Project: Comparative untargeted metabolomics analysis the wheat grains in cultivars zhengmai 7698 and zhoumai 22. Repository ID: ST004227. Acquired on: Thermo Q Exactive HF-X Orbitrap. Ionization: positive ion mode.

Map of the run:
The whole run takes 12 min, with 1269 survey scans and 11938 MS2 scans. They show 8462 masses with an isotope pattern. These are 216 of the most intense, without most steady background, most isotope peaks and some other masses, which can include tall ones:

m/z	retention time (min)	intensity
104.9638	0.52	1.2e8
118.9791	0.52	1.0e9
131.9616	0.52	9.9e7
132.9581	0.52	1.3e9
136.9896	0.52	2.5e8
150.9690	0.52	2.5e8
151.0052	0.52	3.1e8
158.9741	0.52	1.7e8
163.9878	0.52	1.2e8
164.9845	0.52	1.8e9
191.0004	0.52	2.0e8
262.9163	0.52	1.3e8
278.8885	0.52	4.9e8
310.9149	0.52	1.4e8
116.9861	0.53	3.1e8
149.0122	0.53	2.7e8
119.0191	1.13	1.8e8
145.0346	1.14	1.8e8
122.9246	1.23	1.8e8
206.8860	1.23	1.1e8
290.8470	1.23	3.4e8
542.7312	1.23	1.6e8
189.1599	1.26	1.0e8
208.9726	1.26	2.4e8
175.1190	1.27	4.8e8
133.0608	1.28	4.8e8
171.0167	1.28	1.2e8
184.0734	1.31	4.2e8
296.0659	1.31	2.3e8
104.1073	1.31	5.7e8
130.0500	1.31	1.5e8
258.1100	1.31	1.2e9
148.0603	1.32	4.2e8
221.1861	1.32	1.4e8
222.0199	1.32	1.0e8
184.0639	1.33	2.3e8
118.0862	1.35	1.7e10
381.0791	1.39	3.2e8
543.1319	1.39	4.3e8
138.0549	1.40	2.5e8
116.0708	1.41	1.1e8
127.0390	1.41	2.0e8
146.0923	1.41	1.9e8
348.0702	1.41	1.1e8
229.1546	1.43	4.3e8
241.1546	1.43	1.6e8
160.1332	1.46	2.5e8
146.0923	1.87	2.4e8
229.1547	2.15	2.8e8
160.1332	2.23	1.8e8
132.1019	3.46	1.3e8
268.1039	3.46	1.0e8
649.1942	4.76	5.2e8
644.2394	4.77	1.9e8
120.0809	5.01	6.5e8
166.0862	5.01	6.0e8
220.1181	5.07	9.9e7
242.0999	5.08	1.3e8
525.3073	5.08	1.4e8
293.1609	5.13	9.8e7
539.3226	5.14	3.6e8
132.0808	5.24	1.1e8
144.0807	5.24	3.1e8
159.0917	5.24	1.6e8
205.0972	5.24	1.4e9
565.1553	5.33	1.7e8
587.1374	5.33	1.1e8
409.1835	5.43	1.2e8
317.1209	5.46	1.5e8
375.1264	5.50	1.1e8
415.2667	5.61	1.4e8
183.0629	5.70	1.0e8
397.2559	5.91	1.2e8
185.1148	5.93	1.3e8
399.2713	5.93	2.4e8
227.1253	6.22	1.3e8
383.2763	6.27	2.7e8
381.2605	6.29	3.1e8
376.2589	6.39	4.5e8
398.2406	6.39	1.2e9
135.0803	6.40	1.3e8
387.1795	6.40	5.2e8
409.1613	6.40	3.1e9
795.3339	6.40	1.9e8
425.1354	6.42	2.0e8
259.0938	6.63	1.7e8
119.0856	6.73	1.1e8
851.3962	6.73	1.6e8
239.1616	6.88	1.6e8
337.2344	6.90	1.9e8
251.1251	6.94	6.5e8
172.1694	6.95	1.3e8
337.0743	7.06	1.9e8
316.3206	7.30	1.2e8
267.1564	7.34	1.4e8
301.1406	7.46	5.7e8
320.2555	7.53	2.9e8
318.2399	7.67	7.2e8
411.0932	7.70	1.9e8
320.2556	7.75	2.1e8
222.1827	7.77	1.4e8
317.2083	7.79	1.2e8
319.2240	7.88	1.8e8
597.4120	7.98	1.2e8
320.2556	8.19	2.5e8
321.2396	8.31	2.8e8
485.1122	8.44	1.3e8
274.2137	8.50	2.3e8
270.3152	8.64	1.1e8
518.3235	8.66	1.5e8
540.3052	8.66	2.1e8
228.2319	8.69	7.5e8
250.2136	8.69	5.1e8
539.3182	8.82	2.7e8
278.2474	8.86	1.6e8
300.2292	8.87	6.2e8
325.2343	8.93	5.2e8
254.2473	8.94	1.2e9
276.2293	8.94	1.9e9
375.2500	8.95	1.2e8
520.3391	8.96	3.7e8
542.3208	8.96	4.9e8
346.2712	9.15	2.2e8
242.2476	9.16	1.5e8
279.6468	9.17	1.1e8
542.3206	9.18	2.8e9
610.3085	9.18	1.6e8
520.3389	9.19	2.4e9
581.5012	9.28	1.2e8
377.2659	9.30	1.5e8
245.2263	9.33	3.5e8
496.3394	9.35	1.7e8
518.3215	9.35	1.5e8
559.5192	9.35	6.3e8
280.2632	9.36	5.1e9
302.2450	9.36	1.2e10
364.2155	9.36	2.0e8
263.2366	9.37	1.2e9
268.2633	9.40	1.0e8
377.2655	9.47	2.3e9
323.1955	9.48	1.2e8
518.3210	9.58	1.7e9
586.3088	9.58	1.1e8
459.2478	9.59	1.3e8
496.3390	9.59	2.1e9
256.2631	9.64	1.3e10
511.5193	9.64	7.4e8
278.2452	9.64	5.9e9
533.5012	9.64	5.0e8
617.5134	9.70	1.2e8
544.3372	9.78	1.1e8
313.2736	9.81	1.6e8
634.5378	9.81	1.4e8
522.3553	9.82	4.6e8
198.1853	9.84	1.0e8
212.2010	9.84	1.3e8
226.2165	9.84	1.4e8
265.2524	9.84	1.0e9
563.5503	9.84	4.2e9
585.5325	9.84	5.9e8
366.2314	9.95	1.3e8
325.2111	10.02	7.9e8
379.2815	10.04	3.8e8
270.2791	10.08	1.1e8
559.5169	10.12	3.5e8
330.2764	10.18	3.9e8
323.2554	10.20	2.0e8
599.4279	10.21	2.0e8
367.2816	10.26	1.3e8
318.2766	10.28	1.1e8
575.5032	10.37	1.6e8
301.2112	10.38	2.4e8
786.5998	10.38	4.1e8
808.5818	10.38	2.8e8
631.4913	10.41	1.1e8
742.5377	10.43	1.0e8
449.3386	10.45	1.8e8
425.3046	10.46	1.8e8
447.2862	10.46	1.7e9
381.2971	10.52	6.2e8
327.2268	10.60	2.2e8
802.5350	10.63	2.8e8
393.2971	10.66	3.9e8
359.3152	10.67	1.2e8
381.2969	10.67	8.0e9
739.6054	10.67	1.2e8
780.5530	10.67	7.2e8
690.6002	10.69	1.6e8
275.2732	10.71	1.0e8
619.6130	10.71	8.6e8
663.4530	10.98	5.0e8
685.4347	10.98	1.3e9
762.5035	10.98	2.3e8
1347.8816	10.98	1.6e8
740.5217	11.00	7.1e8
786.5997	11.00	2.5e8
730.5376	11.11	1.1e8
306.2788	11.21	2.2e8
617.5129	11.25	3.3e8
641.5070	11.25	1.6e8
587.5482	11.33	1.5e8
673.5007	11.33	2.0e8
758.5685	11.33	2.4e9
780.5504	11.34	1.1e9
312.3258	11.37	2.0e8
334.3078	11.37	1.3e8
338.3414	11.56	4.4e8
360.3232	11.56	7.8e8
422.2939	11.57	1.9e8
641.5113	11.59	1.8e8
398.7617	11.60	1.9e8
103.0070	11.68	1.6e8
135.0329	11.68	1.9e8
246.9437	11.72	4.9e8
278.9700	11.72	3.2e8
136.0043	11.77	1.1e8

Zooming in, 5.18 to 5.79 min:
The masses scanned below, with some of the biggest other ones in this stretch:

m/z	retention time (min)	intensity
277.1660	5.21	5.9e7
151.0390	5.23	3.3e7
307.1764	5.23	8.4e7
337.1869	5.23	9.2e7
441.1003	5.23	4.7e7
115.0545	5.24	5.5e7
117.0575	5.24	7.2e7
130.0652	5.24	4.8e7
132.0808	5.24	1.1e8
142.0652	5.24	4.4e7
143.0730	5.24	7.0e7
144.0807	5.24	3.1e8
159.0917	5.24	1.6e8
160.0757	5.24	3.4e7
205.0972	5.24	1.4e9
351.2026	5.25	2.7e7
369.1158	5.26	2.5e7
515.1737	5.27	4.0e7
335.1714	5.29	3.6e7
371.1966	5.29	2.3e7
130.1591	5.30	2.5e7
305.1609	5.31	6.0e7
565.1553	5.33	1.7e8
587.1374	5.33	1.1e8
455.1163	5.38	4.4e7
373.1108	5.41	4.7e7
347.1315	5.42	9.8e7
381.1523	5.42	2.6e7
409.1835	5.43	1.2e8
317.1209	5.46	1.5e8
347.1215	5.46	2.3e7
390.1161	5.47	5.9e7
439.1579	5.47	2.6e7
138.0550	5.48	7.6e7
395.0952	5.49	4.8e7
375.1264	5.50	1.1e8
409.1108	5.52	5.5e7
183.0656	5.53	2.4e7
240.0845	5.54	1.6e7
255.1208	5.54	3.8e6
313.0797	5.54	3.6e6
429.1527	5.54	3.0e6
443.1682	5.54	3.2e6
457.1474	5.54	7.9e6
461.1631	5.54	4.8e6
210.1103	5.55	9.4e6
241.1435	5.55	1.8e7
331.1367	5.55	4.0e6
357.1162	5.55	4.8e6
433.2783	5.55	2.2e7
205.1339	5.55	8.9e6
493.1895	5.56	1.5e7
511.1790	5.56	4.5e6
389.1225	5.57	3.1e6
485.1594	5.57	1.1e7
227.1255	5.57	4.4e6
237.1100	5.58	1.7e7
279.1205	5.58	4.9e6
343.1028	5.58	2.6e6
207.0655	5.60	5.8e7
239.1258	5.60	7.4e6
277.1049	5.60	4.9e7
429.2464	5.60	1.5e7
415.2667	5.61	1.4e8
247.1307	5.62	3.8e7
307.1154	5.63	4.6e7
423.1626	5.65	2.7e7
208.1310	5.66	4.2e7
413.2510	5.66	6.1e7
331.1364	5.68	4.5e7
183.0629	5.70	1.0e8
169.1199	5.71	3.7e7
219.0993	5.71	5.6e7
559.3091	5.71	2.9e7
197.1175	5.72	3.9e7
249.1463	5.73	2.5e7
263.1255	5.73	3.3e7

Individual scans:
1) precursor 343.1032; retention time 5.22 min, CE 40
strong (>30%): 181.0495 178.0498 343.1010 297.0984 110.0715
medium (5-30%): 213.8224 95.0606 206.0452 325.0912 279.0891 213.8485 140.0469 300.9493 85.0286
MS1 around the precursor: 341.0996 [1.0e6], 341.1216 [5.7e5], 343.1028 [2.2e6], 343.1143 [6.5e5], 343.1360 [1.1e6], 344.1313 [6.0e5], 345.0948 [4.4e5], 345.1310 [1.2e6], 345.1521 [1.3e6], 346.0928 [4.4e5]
Mass differences fit CH2O2 to 297.0984, CH2O2 + H2O to 279.0891. Candidate ion formulas, none certain: C16H15N4O5+ 0.71. If right, neutral C16H14N4O5, [M+H]+. Under C16H15N4O5+: fragment formulas: 297.0984 C15H13N4O3+, 279.0891 C15H11N4O2+, 206.0452 C10H8NO4+, 181.0495 C9H9O4+, 178.0498 C9H8NO3+, 110.0715 C5H8N3+, 95.0606 C5H7N2+, 85.0286 C4H5O2+.

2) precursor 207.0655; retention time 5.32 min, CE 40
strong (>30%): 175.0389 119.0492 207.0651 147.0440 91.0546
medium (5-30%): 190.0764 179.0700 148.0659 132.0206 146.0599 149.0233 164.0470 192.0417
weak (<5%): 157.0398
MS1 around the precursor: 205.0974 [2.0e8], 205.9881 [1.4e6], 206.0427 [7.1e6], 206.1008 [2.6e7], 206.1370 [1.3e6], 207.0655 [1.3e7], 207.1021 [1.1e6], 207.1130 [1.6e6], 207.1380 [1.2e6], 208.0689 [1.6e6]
Likely Sinapic acid, COc1cc(C=CC(=O)O)cc(OC)c1O (C11H12O5, [M+H-H2O]+). Confidence 0.81. Likely class: Cinnamic acids and derivatives.
Peak formulas, by exact mass: 207.0651 = C11H11O4+ precursor | 179.0700 = C10H11O3+ (loss of CO) | 175.0389 = C10H7O3+ (loss of CH4O) | 149.0233 = C8H5O3+ (loss of C3H6O) | 147.0440 = C9H7O2+ coumaroyl acylium | 119.0492 = C8H7O+ (loss of C3H4O3) | 91.0546 = C7H7+ benzyl/tropylium
Chance of each structure for C11H12O5 [M+H-H2O]+: Sinapic acid, COc1cc(C=CC(=O)O)cc(OC)c1O, p=0.81 | not listed, p=0.19

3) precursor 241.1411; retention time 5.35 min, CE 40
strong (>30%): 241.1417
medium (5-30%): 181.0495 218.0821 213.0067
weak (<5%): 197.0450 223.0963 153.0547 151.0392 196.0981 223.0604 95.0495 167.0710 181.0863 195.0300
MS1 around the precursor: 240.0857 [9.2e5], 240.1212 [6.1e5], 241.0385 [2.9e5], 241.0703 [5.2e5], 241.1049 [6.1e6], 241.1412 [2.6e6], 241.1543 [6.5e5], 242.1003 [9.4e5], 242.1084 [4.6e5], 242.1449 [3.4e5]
No confident match or formula. The spectrum may be mixed.

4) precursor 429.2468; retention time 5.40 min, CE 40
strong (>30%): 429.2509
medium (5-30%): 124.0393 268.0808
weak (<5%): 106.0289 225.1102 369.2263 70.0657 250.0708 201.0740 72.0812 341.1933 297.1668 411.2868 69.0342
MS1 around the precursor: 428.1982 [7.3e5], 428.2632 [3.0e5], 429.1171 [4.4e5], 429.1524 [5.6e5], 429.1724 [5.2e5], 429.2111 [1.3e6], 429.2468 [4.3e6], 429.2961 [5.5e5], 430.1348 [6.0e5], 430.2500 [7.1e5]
Mass differences fit C2H4O2 to 369.2263. By mass alone: 72.0812 C4H10N+, 70.0657 C4H8N+, 69.0342 C4H5O+. Commonly read as 70.0657 (proline immonium), though other structures fit.

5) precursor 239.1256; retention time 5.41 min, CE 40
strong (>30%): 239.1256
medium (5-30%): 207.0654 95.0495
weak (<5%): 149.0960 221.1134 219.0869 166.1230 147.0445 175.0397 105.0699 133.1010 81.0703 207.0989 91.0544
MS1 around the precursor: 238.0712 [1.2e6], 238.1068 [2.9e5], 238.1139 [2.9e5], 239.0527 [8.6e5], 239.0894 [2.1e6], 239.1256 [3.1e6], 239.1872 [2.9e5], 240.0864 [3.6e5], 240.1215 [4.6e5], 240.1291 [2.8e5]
Ion formula probably C11H20NaO4+. The call may need more than this one scan. Confidence 0.70. The spectrum may be mixed.
Peak formulas, by exact mass: 239.1256 = C11H20NaO4+ precursor | 207.0989 = C10H16NaO3+ (loss of CH4O) | 149.0960 = C10H13O+ | 133.1010 = C10H13+ | 105.0699 = C8H9+ | 95.0495 = C6H7O+ | 91.0544 = C7H7+ | 81.0703 = C6H9+

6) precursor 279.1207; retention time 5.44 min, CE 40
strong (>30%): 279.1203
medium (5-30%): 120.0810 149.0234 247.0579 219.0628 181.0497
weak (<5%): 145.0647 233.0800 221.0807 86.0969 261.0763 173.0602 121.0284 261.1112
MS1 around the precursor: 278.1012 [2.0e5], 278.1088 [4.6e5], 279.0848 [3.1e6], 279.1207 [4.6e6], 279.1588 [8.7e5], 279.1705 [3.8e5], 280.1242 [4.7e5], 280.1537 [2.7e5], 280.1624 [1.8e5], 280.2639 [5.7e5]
By mass alone: 120.0810 C8H10N+, 86.0969 C5H12N+. Commonly read as 120.0810 (phenylalanine immonium), 86.0969 (leucine or isoleucine immonium), though other structures fit. The spectrum may be mixed.

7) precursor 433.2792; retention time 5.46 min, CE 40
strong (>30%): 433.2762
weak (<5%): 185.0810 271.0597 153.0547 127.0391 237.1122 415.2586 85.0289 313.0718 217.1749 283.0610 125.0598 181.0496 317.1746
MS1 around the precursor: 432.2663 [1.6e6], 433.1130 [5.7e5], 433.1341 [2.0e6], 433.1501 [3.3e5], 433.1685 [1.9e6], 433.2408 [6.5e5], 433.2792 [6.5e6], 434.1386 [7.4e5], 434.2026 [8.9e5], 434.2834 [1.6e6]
By mass alone: 85.0289 C4H5O2+.

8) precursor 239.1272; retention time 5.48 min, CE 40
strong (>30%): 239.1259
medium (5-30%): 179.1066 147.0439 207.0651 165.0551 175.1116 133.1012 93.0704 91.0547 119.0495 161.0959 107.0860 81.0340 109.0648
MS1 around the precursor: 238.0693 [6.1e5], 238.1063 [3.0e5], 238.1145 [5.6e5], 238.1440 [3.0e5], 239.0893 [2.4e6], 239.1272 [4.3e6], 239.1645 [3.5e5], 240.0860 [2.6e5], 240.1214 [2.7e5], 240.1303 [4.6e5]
Mass differences fit C2H4O2 to 179.1066, CH2O2 + H2O to 175.1116, C5H8O4 to 107.0860, C6H10O4 to 93.0704. By mass alone: 133.1012 C10H13+, 107.0860 C8H11+, 93.0704 C7H9+, 91.0547 C7H7+, 81.0340 C5H5O+. Commonly read as 91.0547 (benzyl or tropylium), though other structures fit.

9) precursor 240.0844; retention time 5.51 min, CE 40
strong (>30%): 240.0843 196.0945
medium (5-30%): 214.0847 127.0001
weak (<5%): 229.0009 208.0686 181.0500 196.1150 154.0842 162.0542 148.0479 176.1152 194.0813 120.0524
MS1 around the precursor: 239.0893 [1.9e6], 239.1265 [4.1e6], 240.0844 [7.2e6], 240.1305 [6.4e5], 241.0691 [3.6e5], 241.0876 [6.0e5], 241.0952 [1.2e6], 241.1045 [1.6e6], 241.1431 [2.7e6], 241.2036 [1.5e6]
Ion C9H15NNaO5+, likely [M+Na]+ of C9H15NO5; structure open. Confidence 0.74. Likely class: Carboxylic acids and derivatives.
Peak formulas, by exact mass: 240.0843 = C9H15NNaO5+ precursor | 196.0945 = C8H15NNaO3+ (loss of CO2) | 181.0500 = C9H9O4+ | 154.0842 = C6H13NNaO2+ (loss of C3H2O3) | 127.0001 = C3H4NaO4+
Chance of each structure for C9H15NO5 [M+Na]+: 2-[(2-carboxyacetyl)amino]-3-methylpentanoic acid, CCC(C)C(NC(=O)CC(=O)O)C(=O)O (in silico), p=0.07 | 2-[(2-carboxyacetyl)amino]-4-methylpentanoic acid, CC(C)CC(NC(=O)CC(=O)O)C(=O)O (in silico), p=0.05 | not listed, p=0.88

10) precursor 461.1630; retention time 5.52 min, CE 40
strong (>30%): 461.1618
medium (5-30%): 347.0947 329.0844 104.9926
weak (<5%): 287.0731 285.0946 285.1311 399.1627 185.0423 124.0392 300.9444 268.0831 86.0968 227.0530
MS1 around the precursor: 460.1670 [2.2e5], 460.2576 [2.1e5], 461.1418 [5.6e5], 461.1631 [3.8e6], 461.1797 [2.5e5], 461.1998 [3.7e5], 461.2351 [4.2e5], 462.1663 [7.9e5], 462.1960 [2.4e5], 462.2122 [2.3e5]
Mass differences fit C6H8O6 to 285.1311. By mass alone: 86.0968 C5H12N+.

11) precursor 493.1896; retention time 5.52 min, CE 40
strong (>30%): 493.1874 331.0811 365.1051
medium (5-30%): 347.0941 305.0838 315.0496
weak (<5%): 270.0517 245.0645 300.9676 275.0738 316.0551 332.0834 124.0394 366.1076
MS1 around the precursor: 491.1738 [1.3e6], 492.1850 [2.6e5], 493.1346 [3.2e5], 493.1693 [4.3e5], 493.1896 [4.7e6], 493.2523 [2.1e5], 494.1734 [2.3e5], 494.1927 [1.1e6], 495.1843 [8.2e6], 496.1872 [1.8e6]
Ion C19H34NaO13+, likely [M+Na]+ of C19H34O13; structure open. Confidence 0.73.
Peak formulas, by exact mass: 493.1874 = C19H34NaO13+ precursor | 365.1051 = C12H22NaO11+ | 347.0941 = C12H20NaO10+ | 305.0838 = C10H18NaO9+ | 275.0738 = C9H16NaO8+ | 245.0645 = C8H14NaO7+

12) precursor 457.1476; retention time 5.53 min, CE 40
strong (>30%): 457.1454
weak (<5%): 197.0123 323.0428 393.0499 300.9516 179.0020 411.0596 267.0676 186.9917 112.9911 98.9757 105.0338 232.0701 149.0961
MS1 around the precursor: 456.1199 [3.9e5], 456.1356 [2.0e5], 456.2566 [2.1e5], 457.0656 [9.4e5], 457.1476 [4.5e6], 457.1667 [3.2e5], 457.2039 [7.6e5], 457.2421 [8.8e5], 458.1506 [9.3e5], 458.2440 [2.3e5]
No annotation.

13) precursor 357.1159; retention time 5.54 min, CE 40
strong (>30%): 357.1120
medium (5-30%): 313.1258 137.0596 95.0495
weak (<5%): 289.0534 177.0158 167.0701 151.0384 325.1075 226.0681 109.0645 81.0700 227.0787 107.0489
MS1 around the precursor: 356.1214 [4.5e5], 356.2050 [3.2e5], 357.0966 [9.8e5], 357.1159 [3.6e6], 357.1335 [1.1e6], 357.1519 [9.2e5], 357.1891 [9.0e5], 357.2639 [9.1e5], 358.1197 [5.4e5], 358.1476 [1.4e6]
Mass differences fit CO2 to 313.1258. By mass alone: 95.0495 C6H7O+, 81.0700 C6H9+. The spectrum may be mixed.

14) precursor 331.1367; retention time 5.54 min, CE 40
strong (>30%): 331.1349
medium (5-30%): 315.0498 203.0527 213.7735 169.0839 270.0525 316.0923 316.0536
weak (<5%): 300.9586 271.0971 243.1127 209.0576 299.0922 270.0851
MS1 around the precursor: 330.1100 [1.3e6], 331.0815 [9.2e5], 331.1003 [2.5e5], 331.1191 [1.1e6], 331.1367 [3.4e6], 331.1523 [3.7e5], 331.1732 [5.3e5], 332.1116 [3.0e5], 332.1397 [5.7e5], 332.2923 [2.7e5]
No annotation. The spectrum may be mixed.

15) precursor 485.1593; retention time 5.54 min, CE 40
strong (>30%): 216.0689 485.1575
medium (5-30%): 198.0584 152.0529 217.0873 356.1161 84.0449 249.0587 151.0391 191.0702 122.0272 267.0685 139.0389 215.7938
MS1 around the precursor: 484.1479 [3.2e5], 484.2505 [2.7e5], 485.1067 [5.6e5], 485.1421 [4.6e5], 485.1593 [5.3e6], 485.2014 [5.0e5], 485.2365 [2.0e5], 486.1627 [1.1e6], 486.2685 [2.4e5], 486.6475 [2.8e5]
Mass differences fit C5H7NO3 to 356.1161. By mass alone: 84.0449 C4H6NO+. Commonly read as 84.0449 (glutamate or glutamine fragment), though other structures fit. Candidate ion formulas, none certain: C21H29N2O9S+ 0.39.

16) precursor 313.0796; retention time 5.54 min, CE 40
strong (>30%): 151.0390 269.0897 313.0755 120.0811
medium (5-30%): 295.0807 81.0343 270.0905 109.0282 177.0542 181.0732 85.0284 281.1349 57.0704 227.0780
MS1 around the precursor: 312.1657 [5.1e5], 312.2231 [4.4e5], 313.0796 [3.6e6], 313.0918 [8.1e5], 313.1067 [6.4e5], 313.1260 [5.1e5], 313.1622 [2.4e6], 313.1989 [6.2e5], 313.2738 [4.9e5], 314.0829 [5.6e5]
Ion formula probably C14H14N2NaO5+. The call may need more than this one scan. Confidence 0.54. The spectrum may be mixed.
Peak formulas, by exact mass: 269.0897 = C13H14N2NaO3+ (loss of CO2) | 181.0732 = C10H10N2Na+ | 177.0542 = C10H9O3+ | 151.0390 = C8H7O3+ | 120.0811 = C8H10N+ | 109.0282 = C6H5O2+ | 85.0284 = C4H5O2+ | 81.0343 = C5H5O+ | 57.0704 = C4H9+
Chance of each structure for C14H14N2O5 [M+Na]+: Malonyltryptophan, O=C(O)CC(=O)NC(Cc1c[nH]c2ccccc12)C(=O)O, p=0.22 | not listed, p=0.78

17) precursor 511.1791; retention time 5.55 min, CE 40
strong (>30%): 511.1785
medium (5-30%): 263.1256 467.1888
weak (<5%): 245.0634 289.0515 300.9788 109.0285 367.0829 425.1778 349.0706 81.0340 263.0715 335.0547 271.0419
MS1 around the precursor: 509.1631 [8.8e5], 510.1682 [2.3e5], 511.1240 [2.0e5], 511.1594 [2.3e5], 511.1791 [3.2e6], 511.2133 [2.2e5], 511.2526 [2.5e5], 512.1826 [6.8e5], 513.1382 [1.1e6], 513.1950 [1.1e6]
Mass differences fit CO2 to 467.1888. By mass alone: 81.0340 C5H5O+.

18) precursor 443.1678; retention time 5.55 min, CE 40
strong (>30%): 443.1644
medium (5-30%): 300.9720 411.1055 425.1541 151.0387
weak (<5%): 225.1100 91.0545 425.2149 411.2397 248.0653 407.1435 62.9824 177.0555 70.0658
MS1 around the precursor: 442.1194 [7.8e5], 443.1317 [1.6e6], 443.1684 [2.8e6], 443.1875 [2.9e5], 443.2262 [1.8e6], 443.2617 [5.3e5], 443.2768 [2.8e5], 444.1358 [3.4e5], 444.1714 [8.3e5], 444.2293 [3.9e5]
By mass alone: 91.0545 C7H7+, 70.0658 C4H8N+. Commonly read as 91.0545 (benzyl or tropylium), 70.0658 (proline immonium), though other structures fit. The spectrum may be mixed.

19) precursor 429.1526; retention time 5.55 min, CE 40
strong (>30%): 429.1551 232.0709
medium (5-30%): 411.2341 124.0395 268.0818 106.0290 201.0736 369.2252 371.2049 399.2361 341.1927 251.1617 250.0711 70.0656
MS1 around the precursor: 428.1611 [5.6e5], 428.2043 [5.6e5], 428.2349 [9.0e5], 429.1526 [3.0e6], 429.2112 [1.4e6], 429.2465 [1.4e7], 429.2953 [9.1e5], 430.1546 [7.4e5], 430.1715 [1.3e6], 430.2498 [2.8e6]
By mass alone: 70.0656 C4H8N+. The spectrum may be mixed.

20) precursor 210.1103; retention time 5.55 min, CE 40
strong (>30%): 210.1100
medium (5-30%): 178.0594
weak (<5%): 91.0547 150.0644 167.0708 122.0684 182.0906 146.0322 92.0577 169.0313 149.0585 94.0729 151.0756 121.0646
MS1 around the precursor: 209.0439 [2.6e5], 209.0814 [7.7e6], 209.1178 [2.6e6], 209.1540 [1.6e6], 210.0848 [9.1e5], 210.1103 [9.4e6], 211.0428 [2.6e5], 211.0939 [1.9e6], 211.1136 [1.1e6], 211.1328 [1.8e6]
Not annotated.

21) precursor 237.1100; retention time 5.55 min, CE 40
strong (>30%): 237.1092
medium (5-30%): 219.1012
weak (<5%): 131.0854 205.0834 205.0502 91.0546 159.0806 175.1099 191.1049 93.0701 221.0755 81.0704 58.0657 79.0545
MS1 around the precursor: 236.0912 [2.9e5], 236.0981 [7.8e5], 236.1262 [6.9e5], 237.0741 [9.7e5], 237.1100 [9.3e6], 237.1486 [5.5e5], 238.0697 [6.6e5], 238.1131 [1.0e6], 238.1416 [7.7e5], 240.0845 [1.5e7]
Ion C11H18NaO4+, likely [M+Na]+ of C11H18O4; structure open. This scan alone may not settle the call. Confidence 0.87.
Peak formulas, by exact mass: 237.1092 = C11H18NaO4+ precursor | 205.0834 = C10H14NaO3+ (loss of CH4O) | 191.1049 = C10H16NaO2+ (loss of CH2O2) | 175.1099 = C10H16NaO+ (loss of CH2O3) | 159.0806 = C11H11O+ | 131.0854 = C10H11+ | 93.0701 = C7H9+ | 91.0546 = C7H7+ | 81.0704 = C6H9+ | 79.0545 = C6H7+

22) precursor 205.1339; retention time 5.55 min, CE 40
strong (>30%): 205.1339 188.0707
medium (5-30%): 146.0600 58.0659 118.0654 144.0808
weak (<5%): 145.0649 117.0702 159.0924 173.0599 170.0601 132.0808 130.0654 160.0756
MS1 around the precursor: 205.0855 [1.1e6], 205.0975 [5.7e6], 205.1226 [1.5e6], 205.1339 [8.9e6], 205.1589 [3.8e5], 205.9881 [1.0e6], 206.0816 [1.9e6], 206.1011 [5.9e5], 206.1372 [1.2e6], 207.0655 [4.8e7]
Ion C12H17N2O+, likely [M+H]+ of C12H16N2O; structure open. Confidence 0.82. The spectrum may be mixed.
Peak formulas, by exact mass: 205.1339 = C12H17N2O+ precursor | 160.0756 = C10H10NO+ (loss of C2H7N) | 159.0924 = C10H11N2+ (loss of C2H6O) | 146.0600 = C9H8NO+ (loss of C3H9N) | 145.0649 = C10H9O+ (loss of C2H8N2) | 144.0808 = C10H10N+ (loss of C2H7NO) | 132.0808 = C9H10N+ (loss of C3H7NO) | 130.0654 = C9H8N+ (loss of C3H9NO) | 118.0654 = C8H8N+ (loss of C4H9NO) | 117.0702 = C9H9+ (loss of C3H8N2O) | 58.0659 = C3H8N+
Chance of each structure for C12H16N2O [M+H]+: N-Methylcytisine, CN1CC2CC(C1)c1cccc(=O)n1C2, p=0.16 | not listed, p=0.84

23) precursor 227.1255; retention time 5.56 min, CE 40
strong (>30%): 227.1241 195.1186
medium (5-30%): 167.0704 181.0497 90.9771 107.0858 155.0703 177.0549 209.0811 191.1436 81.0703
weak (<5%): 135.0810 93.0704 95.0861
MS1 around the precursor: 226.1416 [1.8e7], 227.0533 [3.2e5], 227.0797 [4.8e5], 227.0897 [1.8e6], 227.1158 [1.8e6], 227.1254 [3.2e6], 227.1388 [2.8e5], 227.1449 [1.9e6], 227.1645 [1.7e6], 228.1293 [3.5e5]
Unassigned. The spectrum may be mixed.

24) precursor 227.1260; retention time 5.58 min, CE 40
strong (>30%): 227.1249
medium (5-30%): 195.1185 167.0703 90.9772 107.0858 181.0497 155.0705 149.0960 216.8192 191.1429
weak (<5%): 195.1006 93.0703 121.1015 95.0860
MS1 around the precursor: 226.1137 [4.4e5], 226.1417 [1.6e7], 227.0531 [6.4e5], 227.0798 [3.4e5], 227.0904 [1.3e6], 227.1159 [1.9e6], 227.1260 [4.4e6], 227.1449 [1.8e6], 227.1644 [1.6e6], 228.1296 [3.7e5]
Ion formula probably C10H20NaO4+. The call may need more than this one scan. The spectrum may be mixed.

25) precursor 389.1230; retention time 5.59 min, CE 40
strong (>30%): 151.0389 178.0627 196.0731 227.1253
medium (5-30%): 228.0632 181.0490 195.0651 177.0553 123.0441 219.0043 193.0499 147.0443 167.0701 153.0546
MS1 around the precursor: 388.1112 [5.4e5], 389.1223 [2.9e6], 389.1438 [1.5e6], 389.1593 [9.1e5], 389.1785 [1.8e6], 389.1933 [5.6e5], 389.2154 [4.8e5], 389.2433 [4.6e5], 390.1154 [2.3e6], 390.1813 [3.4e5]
Not annotated. The spectrum may be mixed.

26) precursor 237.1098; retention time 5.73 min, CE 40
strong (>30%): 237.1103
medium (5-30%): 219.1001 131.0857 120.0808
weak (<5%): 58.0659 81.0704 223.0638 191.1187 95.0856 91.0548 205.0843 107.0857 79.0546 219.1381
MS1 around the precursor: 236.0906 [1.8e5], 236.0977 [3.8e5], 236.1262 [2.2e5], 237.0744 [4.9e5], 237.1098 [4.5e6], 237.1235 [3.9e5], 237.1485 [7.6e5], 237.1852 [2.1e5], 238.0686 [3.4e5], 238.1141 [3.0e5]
Mass differences fit H2O to 219.1001, CH4O to 205.0843. By mass alone: 120.0808 C8H10N+, 107.0857 C8H11+, 95.0856 C7H11+, 81.0704 C6H9+, 79.0546 C6H7+, 58.0659 C3H8N+. Commonly read as 120.0808 (phenylalanine immonium), though other structures fit.

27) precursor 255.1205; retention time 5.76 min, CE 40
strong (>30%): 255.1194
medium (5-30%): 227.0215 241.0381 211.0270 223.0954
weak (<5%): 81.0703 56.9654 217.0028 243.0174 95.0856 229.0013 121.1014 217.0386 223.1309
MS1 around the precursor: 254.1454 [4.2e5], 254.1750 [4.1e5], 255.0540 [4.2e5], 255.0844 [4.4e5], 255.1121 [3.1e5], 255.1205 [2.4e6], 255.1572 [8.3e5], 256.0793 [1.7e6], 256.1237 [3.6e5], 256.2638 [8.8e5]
Ion formula C11H20NaO5+; adduct and structure open. Another ion of the same compound would help confirm this. The spectrum may be mixed.

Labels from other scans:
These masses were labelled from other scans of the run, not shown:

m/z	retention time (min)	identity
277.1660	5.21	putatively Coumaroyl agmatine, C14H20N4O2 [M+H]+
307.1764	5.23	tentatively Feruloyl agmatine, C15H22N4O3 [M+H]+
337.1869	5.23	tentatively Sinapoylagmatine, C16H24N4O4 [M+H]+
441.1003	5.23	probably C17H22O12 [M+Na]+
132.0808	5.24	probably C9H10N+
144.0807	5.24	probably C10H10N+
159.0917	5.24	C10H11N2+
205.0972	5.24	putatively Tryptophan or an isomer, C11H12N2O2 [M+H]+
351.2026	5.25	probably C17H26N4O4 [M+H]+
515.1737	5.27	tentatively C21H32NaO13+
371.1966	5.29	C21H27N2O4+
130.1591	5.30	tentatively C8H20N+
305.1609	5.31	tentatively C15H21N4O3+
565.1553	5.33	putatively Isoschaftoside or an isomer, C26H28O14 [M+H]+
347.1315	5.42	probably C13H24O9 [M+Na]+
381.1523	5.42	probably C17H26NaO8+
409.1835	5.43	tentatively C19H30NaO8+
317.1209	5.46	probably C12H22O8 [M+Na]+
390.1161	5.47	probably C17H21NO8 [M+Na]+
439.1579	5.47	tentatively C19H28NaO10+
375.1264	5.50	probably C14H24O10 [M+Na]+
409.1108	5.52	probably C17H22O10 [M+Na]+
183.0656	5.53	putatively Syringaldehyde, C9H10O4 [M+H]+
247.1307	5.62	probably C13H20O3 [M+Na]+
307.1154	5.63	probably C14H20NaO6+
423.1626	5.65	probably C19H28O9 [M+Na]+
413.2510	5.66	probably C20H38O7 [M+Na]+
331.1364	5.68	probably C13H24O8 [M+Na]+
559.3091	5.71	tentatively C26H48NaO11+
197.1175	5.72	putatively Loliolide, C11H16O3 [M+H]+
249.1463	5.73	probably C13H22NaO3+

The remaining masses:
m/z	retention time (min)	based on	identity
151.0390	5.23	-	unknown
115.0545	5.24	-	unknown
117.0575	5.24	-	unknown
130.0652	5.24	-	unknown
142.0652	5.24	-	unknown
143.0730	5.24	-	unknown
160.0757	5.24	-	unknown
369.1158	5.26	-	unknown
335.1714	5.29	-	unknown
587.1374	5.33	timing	probably [M+Na]+ of the molecule that gives 565.1553 (putatively Isoschaftoside or an isomer)
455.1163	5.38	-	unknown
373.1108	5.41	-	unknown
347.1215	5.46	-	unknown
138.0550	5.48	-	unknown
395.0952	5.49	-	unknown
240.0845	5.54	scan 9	probably C9H15NO5 [M+Na]+
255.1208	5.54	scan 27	probably C11H20NaO5+ (the spectrum may be mixed)
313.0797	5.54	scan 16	tentatively C14H14N2NaO5+ (the spectrum may be mixed)
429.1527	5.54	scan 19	unknown
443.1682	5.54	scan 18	unknown
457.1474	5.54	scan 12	unknown
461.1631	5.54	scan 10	unknown
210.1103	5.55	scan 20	unknown
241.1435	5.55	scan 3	unknown
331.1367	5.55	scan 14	unknown
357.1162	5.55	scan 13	unknown
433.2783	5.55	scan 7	unknown
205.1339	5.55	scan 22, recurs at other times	probably C12H16N2O [M+H]+ (the spectrum may be mixed) (perhaps background, or a peak's tail)
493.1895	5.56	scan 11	probably C19H34O13 [M+Na]+
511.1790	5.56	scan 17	unknown
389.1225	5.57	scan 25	unknown
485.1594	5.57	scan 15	unknown
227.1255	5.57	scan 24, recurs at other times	tentatively C10H20NaO4+ (the spectrum may be mixed) (perhaps background, or a peak's tail)
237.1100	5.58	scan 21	probably C11H18O4 [M+Na]+
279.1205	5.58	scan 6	unknown
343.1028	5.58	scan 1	unknown
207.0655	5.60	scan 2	likely Sinapic acid, C11H12O5 [M+H-H2O]+
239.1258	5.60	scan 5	tentatively C11H20NaO4+ (the spectrum may be mixed)
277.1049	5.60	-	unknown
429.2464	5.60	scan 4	unknown
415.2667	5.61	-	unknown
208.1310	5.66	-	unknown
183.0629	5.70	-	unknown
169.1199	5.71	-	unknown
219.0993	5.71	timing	probably [M+Na]+ of the molecule that gives 197.1175 (putatively Loliolide)
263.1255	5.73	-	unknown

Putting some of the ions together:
- At 5.33 min, 2 masses probably come from one molecule, putatively Isoschaftoside or an isomer (C26H28O14): 565.1553 [M+H]+ and 587.1374 [M+Na]+.
- At 5.72 min, 2 masses probably come from one molecule, putatively Loliolide (C11H16O3): 197.1175 [M+H]+ and 219.0993 [M+Na]+.